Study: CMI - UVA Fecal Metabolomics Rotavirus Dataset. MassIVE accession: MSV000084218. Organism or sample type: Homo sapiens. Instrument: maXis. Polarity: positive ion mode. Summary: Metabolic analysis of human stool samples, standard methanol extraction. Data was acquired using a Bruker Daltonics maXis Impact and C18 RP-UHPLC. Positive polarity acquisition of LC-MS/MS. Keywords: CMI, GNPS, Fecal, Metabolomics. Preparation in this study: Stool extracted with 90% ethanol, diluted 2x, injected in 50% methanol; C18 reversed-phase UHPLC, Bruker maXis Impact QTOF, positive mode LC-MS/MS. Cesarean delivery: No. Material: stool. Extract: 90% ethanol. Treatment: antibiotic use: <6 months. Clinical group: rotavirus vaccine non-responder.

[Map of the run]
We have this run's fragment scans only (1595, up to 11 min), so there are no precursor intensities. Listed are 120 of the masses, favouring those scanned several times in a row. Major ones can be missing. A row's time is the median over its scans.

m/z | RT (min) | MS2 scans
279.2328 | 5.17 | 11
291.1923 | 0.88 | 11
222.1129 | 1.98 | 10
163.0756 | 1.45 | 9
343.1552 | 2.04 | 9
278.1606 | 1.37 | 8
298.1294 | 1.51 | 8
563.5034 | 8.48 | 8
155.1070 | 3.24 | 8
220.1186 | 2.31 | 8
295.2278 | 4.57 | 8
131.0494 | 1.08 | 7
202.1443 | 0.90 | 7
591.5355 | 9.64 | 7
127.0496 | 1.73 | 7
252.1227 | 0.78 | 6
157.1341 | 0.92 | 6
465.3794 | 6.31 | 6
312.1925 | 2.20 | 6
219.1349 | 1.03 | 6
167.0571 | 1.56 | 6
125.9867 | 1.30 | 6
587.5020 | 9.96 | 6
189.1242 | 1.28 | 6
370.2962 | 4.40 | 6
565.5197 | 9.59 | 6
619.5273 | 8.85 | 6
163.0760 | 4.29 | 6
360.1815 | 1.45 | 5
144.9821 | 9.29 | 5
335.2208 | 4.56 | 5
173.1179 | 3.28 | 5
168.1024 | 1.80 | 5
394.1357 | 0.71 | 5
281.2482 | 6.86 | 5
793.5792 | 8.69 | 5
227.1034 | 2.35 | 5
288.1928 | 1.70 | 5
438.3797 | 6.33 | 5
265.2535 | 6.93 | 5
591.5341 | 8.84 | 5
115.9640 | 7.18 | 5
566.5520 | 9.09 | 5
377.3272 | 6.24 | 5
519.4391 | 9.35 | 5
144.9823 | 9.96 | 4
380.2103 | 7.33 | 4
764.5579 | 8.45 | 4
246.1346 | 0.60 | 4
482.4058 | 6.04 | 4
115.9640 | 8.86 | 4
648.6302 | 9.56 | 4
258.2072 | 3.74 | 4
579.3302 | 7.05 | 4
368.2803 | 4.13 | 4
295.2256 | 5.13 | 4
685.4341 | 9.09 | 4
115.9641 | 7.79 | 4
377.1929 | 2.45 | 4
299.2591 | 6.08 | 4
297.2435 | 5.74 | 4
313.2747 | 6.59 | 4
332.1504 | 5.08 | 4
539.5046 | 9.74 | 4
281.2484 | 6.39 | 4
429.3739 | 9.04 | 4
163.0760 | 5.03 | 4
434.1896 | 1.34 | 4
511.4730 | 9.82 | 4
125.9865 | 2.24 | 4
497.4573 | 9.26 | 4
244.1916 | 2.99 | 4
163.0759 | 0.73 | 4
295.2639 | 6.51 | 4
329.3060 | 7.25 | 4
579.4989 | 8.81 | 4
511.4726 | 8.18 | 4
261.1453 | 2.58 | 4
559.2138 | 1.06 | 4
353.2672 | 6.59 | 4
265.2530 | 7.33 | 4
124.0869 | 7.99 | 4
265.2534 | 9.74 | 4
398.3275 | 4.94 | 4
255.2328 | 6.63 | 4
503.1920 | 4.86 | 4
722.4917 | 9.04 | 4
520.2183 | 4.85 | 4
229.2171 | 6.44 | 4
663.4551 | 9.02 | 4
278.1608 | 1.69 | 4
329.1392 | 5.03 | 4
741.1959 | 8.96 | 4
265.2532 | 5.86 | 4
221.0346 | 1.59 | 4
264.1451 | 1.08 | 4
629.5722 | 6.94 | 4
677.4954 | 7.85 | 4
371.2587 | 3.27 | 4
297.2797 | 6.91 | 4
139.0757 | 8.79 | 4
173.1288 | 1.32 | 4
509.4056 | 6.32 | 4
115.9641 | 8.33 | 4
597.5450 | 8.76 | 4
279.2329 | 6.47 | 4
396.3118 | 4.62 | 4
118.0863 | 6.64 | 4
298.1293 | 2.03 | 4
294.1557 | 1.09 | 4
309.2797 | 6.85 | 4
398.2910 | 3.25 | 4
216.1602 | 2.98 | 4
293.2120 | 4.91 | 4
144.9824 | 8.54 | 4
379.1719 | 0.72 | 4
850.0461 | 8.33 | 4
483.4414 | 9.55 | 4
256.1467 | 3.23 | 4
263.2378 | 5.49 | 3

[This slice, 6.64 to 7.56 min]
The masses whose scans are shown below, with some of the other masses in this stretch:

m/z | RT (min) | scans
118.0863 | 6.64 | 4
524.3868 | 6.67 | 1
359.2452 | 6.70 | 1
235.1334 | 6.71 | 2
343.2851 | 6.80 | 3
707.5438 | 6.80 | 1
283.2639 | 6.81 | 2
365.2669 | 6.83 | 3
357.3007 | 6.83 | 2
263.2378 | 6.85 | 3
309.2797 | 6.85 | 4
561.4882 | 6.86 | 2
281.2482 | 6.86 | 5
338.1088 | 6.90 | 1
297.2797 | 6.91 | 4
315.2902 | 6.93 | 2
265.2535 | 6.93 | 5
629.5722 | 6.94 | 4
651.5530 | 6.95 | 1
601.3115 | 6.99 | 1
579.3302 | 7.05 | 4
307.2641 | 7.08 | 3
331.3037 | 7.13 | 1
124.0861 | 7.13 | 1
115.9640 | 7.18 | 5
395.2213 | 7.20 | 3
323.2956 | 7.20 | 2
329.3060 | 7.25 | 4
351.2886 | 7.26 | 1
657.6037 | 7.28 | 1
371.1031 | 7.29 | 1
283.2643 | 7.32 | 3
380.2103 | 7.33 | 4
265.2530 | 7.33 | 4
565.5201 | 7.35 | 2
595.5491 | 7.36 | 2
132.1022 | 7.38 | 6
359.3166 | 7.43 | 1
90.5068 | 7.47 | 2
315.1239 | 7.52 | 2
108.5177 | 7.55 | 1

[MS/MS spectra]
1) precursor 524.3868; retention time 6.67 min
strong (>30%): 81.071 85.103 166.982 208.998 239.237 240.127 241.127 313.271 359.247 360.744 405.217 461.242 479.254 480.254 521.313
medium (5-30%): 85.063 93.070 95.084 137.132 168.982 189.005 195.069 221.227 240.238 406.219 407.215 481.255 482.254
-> By mass alone: 137.132 C10H17+, 93.070 C7H9+. Formula: undetermined. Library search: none.

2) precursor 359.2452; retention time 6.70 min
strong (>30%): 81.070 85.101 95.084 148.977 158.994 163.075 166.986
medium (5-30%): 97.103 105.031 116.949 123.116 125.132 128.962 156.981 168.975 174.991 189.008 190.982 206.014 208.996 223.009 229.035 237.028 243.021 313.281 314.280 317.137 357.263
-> By mass alone: 125.132 C9H17+, 123.116 C9H15+, 85.101 C6H13+, 81.070 C6H9+. Formula: undetermined. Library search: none.

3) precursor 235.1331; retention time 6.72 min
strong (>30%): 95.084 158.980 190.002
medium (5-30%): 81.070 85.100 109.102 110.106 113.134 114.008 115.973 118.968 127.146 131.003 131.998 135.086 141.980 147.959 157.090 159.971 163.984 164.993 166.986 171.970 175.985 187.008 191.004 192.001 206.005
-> Best ion formula, uncertain: C14H19O3+. This scan alone may not settle the call. Some main peaks are unassigned, so the spectrum may be mixed.

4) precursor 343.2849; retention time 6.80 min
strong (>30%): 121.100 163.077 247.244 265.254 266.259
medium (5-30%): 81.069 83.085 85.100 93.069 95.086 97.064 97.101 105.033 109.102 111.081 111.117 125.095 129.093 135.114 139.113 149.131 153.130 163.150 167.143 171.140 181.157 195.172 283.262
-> Ion formula C20H39O4+; adduct and structure open. This scan alone may not settle the call.

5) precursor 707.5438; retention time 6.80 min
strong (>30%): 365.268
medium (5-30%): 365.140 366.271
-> Best ion formula, uncertain: C40H76NaO8+. (p = 0.64)

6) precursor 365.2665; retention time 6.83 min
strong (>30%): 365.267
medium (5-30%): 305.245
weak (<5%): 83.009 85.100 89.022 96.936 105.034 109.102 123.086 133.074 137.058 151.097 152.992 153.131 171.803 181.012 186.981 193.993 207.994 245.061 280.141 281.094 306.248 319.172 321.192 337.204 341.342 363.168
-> Best ion formula, uncertain: C20H38NaO4+. This ion alone may not settle the call.

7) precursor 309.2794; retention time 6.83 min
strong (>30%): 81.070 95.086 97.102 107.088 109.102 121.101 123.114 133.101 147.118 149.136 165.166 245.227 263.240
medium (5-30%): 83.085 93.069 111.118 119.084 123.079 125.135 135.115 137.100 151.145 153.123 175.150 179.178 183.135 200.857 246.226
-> Ion C20H37O2+, likely [M+H]+ of C20H36O2; structure open.

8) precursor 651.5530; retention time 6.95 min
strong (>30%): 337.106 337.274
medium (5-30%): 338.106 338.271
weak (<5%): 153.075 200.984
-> Best ion formula, uncertain: C38H76NaO6+. This scan alone may not settle the call.

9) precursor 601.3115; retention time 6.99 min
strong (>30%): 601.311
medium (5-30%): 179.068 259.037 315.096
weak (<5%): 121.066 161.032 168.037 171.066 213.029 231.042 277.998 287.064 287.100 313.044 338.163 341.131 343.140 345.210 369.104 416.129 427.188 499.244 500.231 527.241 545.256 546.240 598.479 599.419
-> Best ion formula, uncertain: C28H51NaO10P+. This ion alone may not settle the call. (p = 0.69).
Annotated peaks:
- 171.066 = C8H11O4+
- 179.068 = C8H12NaO3+
- 213.029 = C7H11NaO4P+
- 313.044 = C11H15NaO7P+
- 315.096 = C12H21NaO6P+
- 427.188 = C19H33NaO7P+
- 527.241 = C24H41NaO9P+ loss of C4H10O
- 601.311 = C28H51NaO10P+ (precursor)

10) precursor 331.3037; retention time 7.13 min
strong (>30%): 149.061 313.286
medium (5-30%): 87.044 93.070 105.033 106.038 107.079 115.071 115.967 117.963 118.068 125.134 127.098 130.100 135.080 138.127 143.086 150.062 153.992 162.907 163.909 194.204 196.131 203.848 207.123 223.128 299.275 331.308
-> By mass alone: 127.098 C5H11N4+, 93.070 C7H9+, 87.044 C4H7O2+. Formula: undetermined. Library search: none.

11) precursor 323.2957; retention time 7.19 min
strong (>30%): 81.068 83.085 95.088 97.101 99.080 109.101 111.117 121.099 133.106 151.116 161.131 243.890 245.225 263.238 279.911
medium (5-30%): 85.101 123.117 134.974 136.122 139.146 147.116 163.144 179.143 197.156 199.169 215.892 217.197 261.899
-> Likely the lipid FA 18:2 ester of propanol (C21H38O2, [M+H]+). Some main peaks are unassigned, so the spectrum may be mixed.

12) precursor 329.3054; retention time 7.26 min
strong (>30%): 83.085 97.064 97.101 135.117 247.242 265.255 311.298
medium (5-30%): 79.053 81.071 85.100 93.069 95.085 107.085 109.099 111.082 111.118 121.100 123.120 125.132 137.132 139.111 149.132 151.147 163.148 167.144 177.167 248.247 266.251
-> Ion C20H41O3+, likely [M+H]+ of C20H40O3; structure open. (p = 0.96).
Annotated peaks:
- 79.053 = C6H7+
- 81.071 = C6H9+
- 83.085 = C6H11+
- 95.085 = C7H11+
- 97.064 = C6H9O+
- 97.101 = C7H13+
- 107.085 = C8H11+
- 111.118 = C8H15+
- 125.132 = C9H17+
- 135.117 = C10H15+
- 137.132 = C10H17+
- 149.132 = C11H17+
- 163.148 = C12H19+
- 167.144 = C11H19O+
- 247.242 = C18H31+
Ranked candidates for C20H40O3 [M+H]+:
- ethyl 12-hydroxyoctadecanoate, CCCCCCC(O)CCCCCCCCCCC(=O)OCC 0.09
- ethyl 10-hydroxyoctadecanoate, CCCCCCCCC(O)CCCCCCCCC(=O)OCC 0.07
- ethyl 9-hydroxyoctadecanoate, CCCCCCCCCC(O)CCCCCCCC(=O)OCC 0.06
- none of these 0.78

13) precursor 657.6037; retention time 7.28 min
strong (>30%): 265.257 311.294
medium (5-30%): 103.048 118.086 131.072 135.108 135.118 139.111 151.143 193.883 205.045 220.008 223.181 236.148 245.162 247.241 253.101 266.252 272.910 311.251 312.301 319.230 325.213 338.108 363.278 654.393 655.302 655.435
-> Appears at about the same time as scan 12, and the two masses fit one molecule, C20H40O3, as [M+H]+ there and [2M+H]+ here. The ion is then C40H81O6+.

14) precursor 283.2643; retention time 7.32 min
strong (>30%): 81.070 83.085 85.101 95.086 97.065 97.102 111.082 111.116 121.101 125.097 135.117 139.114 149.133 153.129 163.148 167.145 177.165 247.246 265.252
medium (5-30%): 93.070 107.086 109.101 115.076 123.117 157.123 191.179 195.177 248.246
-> Ion formula C18H35O2+; adduct and structure open. Possibly formed in the source. (p = 1.00).
Annotated peaks:
- 81.070 = C6H9+
- 83.085 = C6H11+
- 85.101 = C6H13+
- 93.070 = C7H9+
- 95.086 = C7H11+
- 97.065 = C6H9O+
- 97.102 = C7H13+
- 107.086 = C8H11+
- 109.101 = C8H13+
- 115.076 = C6H11O2+
- 121.101 = C9H13+
- 123.117 = C9H15+
- 125.097 = C8H13O+
- 135.117 = C10H15+
- 149.133 = C11H17+
- 157.123 = C9H17O2+
- 265.252 = C18H33O+ loss of H2O

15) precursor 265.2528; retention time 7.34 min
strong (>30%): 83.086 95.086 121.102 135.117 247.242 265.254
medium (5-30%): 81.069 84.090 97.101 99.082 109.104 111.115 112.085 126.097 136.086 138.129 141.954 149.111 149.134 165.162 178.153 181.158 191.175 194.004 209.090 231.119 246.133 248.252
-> Ion formula C18H33O+; adduct and structure open. Possibly formed in the source.

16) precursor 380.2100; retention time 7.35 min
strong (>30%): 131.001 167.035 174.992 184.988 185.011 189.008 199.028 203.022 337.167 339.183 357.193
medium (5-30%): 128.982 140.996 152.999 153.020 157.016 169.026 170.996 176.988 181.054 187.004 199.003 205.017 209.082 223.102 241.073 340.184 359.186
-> Reads as metal adduct ion. (p = 0.67)

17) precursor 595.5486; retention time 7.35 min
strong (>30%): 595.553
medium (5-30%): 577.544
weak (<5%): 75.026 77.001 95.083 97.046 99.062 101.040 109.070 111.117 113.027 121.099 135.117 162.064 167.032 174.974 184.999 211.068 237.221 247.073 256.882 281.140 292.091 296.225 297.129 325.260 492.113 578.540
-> By mass alone: 135.117 C10H15+, 111.117 C8H15+. Formula: undetermined. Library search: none.

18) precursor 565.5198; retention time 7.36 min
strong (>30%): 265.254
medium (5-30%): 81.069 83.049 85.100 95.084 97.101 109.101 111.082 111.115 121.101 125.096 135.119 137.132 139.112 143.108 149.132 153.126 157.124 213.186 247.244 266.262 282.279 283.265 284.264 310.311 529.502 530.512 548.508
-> Ion formula C36H69O4+; adduct and structure open. This scan alone may not settle the call.

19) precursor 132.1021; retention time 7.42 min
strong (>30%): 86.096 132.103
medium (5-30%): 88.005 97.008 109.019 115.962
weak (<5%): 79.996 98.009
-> Tentatively Leucine, CC(C)CC(N)C(=O)O or a related isomer (C6H13NO2, [M+H]+). (p = 0.51).
Annotated peaks:
- 86.096 = C5H12N+ loss of CH2O2
- 132.103 = C6H14NO2+ (precursor)

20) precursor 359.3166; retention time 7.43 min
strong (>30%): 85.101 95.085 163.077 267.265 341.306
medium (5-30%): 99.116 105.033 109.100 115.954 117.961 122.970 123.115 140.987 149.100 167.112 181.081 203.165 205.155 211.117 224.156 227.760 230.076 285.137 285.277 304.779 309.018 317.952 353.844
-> Ion formula C21H43O4+; adduct and structure open.

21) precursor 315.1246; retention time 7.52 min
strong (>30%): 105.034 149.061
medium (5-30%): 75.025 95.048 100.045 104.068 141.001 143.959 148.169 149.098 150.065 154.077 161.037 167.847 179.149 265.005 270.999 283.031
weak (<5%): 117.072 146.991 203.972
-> Likely Diethylene glycol dibenzoate, O=C(OCCOCCOC(=O)c1ccccc1)c1ccccc1 or a close isomer (C18H18O5, [M+H]+). (p = 0.83).
Annotated peaks:
- 95.048 = C6H7O+
- 105.034 = C7H5O+
- 149.061 = C9H9O2+
Ranked candidates for C18H18O5 [M+H]+:
- Diethylene glycol dibenzoate, O=C(OCCOCCOC(=O)c1ccccc1)c1ccccc1 0.44
- none of these 0.56

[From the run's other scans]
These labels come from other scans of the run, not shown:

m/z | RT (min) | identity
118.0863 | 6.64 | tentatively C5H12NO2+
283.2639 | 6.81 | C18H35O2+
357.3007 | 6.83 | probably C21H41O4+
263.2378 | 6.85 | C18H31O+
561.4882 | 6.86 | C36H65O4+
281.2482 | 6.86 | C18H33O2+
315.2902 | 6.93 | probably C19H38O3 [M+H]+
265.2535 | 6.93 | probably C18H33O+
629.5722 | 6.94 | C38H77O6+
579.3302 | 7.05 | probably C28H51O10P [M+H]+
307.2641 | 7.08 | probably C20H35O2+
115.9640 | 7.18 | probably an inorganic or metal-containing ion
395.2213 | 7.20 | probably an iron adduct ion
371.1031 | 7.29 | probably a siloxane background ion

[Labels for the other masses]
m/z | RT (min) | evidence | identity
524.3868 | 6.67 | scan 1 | not assigned
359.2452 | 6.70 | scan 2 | not assigned
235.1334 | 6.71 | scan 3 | tentatively C14H19O3+ (the spectrum may be mixed)
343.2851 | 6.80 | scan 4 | probably C20H39O4+
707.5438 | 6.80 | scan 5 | tentatively C40H76NaO8+
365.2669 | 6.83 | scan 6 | tentatively C20H38NaO4+
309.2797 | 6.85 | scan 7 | probably C20H36O2 [M+H]+
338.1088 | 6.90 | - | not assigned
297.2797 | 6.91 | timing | probably [M+H-H2O]+ of the molecule that gives 315.2902 (C19H38O3)
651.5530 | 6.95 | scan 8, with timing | probably [2M+Na]+ of the molecule that gives 315.2902 (C19H38O3)
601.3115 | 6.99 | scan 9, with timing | probably [M+Na]+ of the molecule that gives 579.3302 (C28H51O10P)
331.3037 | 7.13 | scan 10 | not assigned
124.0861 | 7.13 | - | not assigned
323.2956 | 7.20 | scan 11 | likely FA 18:2 ester of propanol, C21H38O2 [M+H]+ (the spectrum may be mixed)
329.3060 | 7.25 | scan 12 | probably C20H40O3 [M+H]+
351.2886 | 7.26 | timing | probably [M+Na]+ of the molecule that gives 329.3060 (C20H40O3)
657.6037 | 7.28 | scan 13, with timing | probably [2M+H]+ of the molecule that gives 329.3060 (C20H40O3)
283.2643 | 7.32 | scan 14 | C18H35O2+
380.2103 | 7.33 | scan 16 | probably a metal adduct ion
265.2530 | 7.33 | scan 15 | probably C18H33O+
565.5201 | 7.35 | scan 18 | probably C36H69O4+
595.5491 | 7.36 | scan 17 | not assigned
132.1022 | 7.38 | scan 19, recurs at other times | tentatively Leucine or an isomer, C6H13NO2 [M+H]+ (perhaps background, or a peak's tail)
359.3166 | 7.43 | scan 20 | probably C21H43O4+
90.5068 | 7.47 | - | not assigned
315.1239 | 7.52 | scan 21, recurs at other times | likely Diethylene glycol dibenzoate or an isomer, C18H18O5 [M+H]+, usually a lab contaminant (perhaps background, or a peak's tail)
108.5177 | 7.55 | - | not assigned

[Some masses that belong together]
- At 6.93 min, 3 masses probably come from one molecule, C19H38O3: 315.2902 [M+H]+, 297.2797 [M+H-H2O]+ and 651.5530 [2M+Na]+.
- At 7.05 min, 2 masses probably come from one molecule, C28H51O10P: 579.3302 [M+H]+ and 601.3115 [M+Na]+.
- At 7.25 min, 3 masses probably come from one molecule, C20H40O3: 329.3060 [M+H]+, 351.2886 [M+Na]+ and 657.6037 [2M+H]+.